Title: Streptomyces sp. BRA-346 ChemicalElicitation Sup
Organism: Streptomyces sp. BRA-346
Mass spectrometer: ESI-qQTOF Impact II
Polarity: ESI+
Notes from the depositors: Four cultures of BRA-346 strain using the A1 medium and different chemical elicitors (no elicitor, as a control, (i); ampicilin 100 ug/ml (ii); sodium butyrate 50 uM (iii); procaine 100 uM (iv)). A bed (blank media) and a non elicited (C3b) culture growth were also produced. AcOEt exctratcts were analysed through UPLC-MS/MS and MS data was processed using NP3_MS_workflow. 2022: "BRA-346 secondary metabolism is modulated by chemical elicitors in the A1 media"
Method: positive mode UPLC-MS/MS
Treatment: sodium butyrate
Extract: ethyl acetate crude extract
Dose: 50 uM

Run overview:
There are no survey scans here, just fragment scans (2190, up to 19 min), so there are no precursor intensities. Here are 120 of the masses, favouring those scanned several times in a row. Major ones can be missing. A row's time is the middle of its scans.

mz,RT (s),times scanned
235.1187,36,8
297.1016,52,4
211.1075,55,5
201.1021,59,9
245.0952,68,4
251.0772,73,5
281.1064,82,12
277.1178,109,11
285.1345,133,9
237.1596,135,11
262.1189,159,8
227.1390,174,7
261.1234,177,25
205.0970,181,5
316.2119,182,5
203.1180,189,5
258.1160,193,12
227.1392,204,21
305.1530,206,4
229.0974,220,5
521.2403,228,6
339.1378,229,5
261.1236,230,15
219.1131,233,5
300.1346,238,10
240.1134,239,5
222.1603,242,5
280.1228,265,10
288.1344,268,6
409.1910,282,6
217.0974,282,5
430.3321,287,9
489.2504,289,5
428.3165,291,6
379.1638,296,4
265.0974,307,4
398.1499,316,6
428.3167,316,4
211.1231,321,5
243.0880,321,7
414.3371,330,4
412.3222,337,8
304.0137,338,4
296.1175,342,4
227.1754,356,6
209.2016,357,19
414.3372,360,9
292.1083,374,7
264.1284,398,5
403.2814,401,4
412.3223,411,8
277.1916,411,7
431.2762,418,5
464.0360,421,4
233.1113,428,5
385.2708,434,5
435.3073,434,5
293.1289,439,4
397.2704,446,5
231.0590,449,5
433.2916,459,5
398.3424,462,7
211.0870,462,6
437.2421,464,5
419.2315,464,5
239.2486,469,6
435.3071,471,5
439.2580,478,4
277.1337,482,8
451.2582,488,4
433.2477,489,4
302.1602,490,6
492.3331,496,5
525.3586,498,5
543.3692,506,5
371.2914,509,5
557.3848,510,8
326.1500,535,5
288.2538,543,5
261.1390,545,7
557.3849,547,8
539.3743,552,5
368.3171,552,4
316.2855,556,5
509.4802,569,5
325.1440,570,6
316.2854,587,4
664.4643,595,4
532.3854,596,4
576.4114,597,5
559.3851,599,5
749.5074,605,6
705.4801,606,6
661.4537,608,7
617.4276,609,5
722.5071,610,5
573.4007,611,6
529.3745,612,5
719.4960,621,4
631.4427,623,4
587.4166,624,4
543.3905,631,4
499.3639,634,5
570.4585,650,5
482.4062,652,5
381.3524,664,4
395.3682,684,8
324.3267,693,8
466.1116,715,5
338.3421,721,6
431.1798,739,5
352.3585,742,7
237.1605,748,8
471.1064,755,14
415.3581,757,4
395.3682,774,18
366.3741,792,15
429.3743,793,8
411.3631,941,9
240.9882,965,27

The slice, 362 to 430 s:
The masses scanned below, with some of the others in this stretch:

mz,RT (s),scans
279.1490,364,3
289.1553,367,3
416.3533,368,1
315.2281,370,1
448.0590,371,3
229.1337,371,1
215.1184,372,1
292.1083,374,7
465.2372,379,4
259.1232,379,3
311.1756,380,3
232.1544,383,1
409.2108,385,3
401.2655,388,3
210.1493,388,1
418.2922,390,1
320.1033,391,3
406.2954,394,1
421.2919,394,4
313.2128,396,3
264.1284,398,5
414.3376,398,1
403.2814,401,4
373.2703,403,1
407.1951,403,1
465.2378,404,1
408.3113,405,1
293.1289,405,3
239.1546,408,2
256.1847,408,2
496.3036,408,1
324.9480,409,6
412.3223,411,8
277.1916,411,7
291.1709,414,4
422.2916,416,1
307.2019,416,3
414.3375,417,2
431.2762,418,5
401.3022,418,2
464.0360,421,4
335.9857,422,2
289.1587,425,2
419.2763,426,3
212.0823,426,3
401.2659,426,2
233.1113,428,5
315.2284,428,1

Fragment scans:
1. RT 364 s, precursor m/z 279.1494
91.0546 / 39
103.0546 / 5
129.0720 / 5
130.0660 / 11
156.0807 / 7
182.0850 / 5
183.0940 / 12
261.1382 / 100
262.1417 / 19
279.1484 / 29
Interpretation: Fragments with one fitting formula: 130.0660 C9H8N+, 103.0546 C8H7+, 91.0546 C7H7+.

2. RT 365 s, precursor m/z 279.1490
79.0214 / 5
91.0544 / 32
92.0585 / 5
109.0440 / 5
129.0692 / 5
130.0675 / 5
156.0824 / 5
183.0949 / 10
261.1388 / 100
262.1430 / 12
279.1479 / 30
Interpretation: Candidate ion formulas, none certain: C18H19N2O+ 0.90. If right, neutral C18H18N2O, [M+H]+. Under C18H19N2O+: assigned ions: 261.1388 C18H17N2+, 156.0824 C11H10N+, 91.0544 C7H7+. Neutral losses: H2O to 261.1388.

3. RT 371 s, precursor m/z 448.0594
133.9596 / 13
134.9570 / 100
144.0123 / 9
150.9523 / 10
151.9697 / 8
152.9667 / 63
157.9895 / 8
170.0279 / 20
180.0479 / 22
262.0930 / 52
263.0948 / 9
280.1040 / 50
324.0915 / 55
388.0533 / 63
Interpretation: Likely iron adduct ion: FeC12H26NO11S+.

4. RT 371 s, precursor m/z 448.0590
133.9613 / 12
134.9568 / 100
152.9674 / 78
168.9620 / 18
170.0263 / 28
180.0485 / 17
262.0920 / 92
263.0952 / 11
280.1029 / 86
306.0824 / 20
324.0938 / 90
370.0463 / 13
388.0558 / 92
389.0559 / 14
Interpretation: Likely iron adduct ion: FeC12H26NO11S+.

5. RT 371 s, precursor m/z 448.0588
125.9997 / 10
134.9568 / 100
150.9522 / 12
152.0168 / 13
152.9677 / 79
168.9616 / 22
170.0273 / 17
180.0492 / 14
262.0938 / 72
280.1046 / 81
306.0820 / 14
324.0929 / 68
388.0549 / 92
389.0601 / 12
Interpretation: Likely iron adduct ion: FeC12H26NO11S+.

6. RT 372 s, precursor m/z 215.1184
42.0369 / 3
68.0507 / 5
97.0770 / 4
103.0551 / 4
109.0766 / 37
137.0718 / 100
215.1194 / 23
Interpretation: Tentatively Butrepyrazinone, Cc1nc(Cc2ccccc2)c(=O)[nH]c1C (C13H14N2O, [M+H]+).
Structure candidates for C13H14N2O [M+H]+, most likely first:
- 0.54 Butrepyrazinone, Cc1nc(Cc2ccccc2)c(=O)[nH]c1C
- 0.46 not listed
Peak formulas, by exact mass:
- m/z 68.0507 C4H6N+
- m/z 109.0766 C6H9N2+
- m/z 137.0718 C7H9N2O+
- m/z 215.1194 C13H15N2O+ (precursor)

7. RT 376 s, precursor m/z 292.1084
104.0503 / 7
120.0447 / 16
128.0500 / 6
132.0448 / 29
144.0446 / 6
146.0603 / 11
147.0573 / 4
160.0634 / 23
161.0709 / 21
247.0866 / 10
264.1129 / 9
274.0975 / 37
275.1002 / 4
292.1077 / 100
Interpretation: Neutral losses: H2O to 274.0975, CH3NO to 247.0866. Fragments with one fitting formula: 128.0500 C9H6N+, 104.0503 C7H6N+.

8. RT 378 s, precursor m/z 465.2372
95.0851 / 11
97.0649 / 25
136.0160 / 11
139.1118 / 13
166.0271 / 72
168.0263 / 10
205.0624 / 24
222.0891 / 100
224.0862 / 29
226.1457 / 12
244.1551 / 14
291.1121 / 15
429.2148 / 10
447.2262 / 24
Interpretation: Unknown.

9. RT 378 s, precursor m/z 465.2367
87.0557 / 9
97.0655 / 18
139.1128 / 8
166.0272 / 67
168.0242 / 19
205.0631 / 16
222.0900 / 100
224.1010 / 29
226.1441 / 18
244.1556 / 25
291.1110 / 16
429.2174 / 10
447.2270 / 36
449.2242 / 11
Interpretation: Candidate ion formulas, none certain: C20H38N2O8P+ 0.10. Neutral losses: H2O to 447.2270. Fragments with one fitting formula: 139.1128 C9H15O+, 97.0655 C6H9O+, 87.0557 C3H7N2O+.

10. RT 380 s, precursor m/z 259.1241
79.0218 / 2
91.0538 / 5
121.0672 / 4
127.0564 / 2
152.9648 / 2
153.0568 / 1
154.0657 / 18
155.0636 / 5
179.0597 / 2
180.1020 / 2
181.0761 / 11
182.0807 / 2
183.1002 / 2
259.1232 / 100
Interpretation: Candidate ion formulas, none certain: C18H15N2+ 0.31.

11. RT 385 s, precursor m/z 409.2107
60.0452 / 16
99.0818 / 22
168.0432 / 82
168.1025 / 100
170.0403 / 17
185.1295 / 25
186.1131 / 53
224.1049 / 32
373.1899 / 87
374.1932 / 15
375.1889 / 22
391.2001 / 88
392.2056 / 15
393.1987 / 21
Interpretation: Neutral losses: H2O to 391.2001, 2 H2O to 373.1899. Fragments with one fitting formula: 60.0452 C2H6NO+.

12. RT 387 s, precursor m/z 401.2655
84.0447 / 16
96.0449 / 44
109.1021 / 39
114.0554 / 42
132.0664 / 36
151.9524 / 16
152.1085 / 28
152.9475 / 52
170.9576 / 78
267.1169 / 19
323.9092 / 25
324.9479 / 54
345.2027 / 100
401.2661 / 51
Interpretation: Ion formula probably C20H37N2O6+. This ion alone may not settle the call.

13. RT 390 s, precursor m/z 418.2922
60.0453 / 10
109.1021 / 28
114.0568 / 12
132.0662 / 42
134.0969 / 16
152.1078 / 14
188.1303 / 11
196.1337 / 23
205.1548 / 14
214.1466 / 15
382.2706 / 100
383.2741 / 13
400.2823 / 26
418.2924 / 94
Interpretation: Ion formula probably C20H40N3O6+.
Peak formulas, by exact mass:
- m/z 60.0453 C2H6NO+
- m/z 109.1021 C8H13+
- m/z 132.0662 C5H10NO3+
- m/z 134.0969 C9H12N+
- m/z 152.1078 C9H14NO+
- m/z 196.1337 C11H18NO2+
- m/z 205.1548 C9H21N2O3+
- m/z 214.1466 C14H18N2+•
- m/z 382.2706 C20H36N3O4+
- m/z 400.2823 C20H38N3O5+
- m/z 418.2924 C20H40N3O6+ (precursor)

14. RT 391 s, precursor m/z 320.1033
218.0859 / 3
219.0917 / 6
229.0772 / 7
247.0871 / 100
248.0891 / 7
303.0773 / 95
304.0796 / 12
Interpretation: C18H14N3O3+; most likely C18H13N3O3 as [M+H]+. No structure assigned.
Peak formulas, by exact mass:
- m/z 219.0917 C15H11N2+
- m/z 229.0772 C16H9N2+
- m/z 247.0871 C16H11N2O+
- m/z 303.0773 C18H11N2O3+

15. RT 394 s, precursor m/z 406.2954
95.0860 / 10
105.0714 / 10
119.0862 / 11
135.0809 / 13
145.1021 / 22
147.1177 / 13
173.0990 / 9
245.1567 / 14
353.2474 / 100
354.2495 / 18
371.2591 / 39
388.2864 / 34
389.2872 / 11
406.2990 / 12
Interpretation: The ion is C24H40NO4+.

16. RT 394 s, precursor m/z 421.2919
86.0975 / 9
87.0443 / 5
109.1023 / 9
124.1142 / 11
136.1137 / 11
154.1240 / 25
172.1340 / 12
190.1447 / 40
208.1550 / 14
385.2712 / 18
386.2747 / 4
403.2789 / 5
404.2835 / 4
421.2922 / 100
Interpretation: Ion formula probably C20H41N2O7+.
Peak formulas, by exact mass:
- m/z 86.0975 C5H12N+
- m/z 87.0443 C4H7O2+
- m/z 109.1023 C8H13+
- m/z 136.1137 C9H14N+
- m/z 154.1240 C9H16NO+
- m/z 172.1340 C9H18NO2+
- m/z 190.1447 C9H20NO3+
- m/z 208.1550 C9H22NO4+
- m/z 385.2712 C20H37N2O5+
- m/z 421.2922 C20H41N2O7+ (precursor)

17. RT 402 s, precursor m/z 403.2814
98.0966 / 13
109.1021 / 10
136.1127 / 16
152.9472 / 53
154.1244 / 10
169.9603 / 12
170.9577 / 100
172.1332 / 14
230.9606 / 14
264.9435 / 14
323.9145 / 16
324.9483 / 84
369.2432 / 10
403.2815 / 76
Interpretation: Fragments with one fitting formula: 136.1127 C9H14N+, 109.1021 C8H13+, 98.0966 C6H12N+.

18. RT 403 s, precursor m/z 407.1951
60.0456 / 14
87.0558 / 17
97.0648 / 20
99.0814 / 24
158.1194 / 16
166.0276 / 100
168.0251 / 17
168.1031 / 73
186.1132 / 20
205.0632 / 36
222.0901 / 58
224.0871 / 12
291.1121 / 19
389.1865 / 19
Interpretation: Neutral losses: H2O to 389.1865. Fragments with one fitting formula: 99.0814 C6H11O+, 87.0558 C3H7N2O+.

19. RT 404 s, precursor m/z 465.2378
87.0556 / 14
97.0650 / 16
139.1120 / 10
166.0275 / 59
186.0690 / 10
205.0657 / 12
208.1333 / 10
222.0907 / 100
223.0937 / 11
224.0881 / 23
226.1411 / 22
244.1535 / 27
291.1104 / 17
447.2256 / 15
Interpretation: Fragments with one fitting formula: 87.0556 C3H7N2O+.

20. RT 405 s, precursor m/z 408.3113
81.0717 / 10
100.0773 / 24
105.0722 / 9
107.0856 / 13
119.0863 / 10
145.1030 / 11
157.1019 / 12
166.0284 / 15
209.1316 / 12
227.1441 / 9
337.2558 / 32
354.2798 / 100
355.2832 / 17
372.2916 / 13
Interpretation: Candidate ion formulas, none certain: C24H42NO4+ 0.52. Under C24H42NO4+: fragments: 372.2916 C24H38NO2+, 354.2798 C24H36NO+, 337.2558 C24H33O+, 157.1019 C12H13+, 119.0863 C9H11+, 107.0856 C8H11+. Neutral losses: 2 H2O to 372.2916, 3 H2O to 354.2798.

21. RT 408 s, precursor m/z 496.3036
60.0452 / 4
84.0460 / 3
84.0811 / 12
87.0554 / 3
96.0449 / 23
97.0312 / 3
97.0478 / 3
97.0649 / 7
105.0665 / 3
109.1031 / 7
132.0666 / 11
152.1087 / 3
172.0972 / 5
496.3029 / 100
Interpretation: Fragments with one fitting formula: 132.0666 C5H10NO3+, 105.0665 C3H9N2O2+, 96.0449 C5H6NO+, 87.0554 C3H7N2O+, 84.0811 C5H10N+, 60.0452 C2H6NO+.

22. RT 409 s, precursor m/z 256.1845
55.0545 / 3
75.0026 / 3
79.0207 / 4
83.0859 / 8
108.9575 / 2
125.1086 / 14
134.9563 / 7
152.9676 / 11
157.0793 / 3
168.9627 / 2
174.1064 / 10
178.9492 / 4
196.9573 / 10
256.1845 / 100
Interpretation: Fragments with one fitting formula: 125.1086 C7H13N2+, 83.0859 C6H11+, 55.0545 C4H7+.

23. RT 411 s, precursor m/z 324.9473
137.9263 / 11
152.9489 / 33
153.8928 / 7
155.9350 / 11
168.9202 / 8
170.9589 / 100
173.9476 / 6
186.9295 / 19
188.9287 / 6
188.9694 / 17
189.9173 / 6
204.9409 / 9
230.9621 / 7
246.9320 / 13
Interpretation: Reads as inorganic or metal-containing ion.

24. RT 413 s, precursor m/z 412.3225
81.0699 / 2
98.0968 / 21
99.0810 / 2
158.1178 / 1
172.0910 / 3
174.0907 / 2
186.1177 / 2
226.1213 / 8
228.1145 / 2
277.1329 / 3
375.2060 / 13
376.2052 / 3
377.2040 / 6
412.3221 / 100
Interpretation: Ion formula probably C27H42NO2+.

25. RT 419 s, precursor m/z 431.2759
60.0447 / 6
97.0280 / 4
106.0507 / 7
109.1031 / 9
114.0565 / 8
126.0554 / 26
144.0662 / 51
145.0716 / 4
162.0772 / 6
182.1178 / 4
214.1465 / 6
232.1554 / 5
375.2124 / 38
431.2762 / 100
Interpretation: Ion formula probably C21H39N2O7+.
Peak formulas, by exact mass:
- m/z 60.0447 C2H6NO+
- m/z 97.0280 C5H5O2+
- m/z 106.0507 C3H8NO3+
- m/z 114.0565 C5H8NO2+
- m/z 126.0554 C6H8NO2+
- m/z 144.0662 C6H10NO3+
- m/z 162.0772 C6H12NO4+
- m/z 182.1178 C10H16NO2+
- m/z 214.1465 C14H18N2+•
- m/z 232.1554 C11H22NO4+
- m/z 431.2762 C21H39N2O7+ (precursor)

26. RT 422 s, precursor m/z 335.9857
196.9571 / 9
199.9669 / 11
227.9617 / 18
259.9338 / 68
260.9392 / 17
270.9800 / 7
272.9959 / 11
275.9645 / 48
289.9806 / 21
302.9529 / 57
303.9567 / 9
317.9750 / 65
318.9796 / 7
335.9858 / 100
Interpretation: Reads as inorganic or metal-containing ion.

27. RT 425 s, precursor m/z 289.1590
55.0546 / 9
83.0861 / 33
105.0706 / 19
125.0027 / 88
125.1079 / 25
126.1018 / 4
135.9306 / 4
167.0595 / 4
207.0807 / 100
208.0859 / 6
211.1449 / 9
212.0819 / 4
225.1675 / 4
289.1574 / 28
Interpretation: Ion formula probably C13H25N2O3S+.
Structure candidates for C13H24N2O3S [M+H]+, most likely first:
- 0.46 (cyclohexylamino)-cyclohexyliminomethanesulfonic acid, O=S(=O)(O)C(=NC1CCCCC1)NC1CCCCC1
- 0.54 not listed
Peak formulas, by exact mass:
- m/z 55.0546 C4H7+
- m/z 83.0861 C6H11+
- m/z 105.0706 C8H9+
- m/z 125.1079 C7H13N2+
- m/z 207.0807 C7H15N2O3S+
- m/z 211.1449 C11H19N2O2+
- m/z 289.1574 C13H25N2O3S+ (precursor)

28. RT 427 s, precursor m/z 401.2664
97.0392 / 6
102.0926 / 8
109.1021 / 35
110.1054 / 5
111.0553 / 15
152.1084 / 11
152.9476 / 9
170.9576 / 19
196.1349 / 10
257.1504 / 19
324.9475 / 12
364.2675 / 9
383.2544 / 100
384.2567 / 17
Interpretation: C20H37N2O6+; most likely C20H36N2O6 as [M+H]+. No structure assigned.
Structure candidates for C20H36N2O6 [M+H]+, most likely first:
- 0.44 CC(C)CCCCC(=O)NC(CO)C(=O)NC(CC(C)C)C(=O)C1(CO)CO1
- 0.06 CC1(C)CC(C(=O)OCCOC(=O)C2CC(C)(C)N(O)C2(C)C)C(C)(C)N1O
- 0.50 not listed
Peak formulas, by exact mass:
- m/z 97.0392 C4H5N2O+
- m/z 102.0926 C5H12NO+
- m/z 109.1021 C8H13+
- m/z 111.0553 C5H7N2O+
- m/z 152.1084 C9H14NO+
- m/z 196.1349 C11H18NO2+
- m/z 257.1504 C12H21N2O4+
- m/z 383.2544 C20H35N2O5+

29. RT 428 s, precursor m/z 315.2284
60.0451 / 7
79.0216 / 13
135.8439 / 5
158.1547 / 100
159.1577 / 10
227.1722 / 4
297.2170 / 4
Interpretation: Ion formula probably C16H31N2O4+. Likely class: Carboxylic acids and derivatives.
Peak formulas, by exact mass:
- m/z 60.0451 C2H6NO+
- m/z 158.1547 C9H20NO+

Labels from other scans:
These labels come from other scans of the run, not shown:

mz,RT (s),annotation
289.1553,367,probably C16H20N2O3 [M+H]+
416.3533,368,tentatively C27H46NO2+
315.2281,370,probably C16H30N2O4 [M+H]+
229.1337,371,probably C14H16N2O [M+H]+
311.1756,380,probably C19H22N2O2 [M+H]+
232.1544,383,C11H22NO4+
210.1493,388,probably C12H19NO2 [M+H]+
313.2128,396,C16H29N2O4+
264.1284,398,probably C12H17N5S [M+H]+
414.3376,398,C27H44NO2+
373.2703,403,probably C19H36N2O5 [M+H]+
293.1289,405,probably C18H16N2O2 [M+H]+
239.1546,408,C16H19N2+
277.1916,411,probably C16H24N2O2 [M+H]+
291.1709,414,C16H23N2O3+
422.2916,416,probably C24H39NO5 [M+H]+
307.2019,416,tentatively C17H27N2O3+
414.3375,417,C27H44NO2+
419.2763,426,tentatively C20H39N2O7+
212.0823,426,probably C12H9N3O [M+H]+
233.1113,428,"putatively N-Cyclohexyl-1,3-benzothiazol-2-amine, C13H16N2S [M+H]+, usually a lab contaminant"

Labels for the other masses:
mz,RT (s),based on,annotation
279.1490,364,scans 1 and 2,unknown
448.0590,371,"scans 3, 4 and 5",probably an iron adduct ion
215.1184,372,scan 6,"tentatively Butrepyrazinone, C13H14N2O [M+H]+"
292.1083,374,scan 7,unknown
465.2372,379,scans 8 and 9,unknown
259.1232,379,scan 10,unknown
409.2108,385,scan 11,unknown
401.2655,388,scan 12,tentatively C20H37N2O6+
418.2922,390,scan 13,tentatively C20H40N3O6+
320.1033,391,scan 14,probably C18H13N3O3 [M+H]+
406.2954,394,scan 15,probably C24H40NO4+
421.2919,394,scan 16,tentatively C20H41N2O7+
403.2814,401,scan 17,unknown
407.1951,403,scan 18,unknown
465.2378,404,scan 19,unknown
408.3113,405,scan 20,unknown
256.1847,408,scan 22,unknown
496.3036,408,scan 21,unknown
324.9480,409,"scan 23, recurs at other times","probably an inorganic or metal-containing ion (perhaps background, or a peak's tail)"
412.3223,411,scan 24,tentatively C27H42NO2+
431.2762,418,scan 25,tentatively C21H39N2O7+
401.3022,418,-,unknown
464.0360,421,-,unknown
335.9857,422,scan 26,probably an inorganic or metal-containing ion
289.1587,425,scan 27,tentatively C13H25N2O3S+
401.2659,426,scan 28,probably C20H36N2O6 [M+H]+
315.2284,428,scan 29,tentatively C16H31N2O4+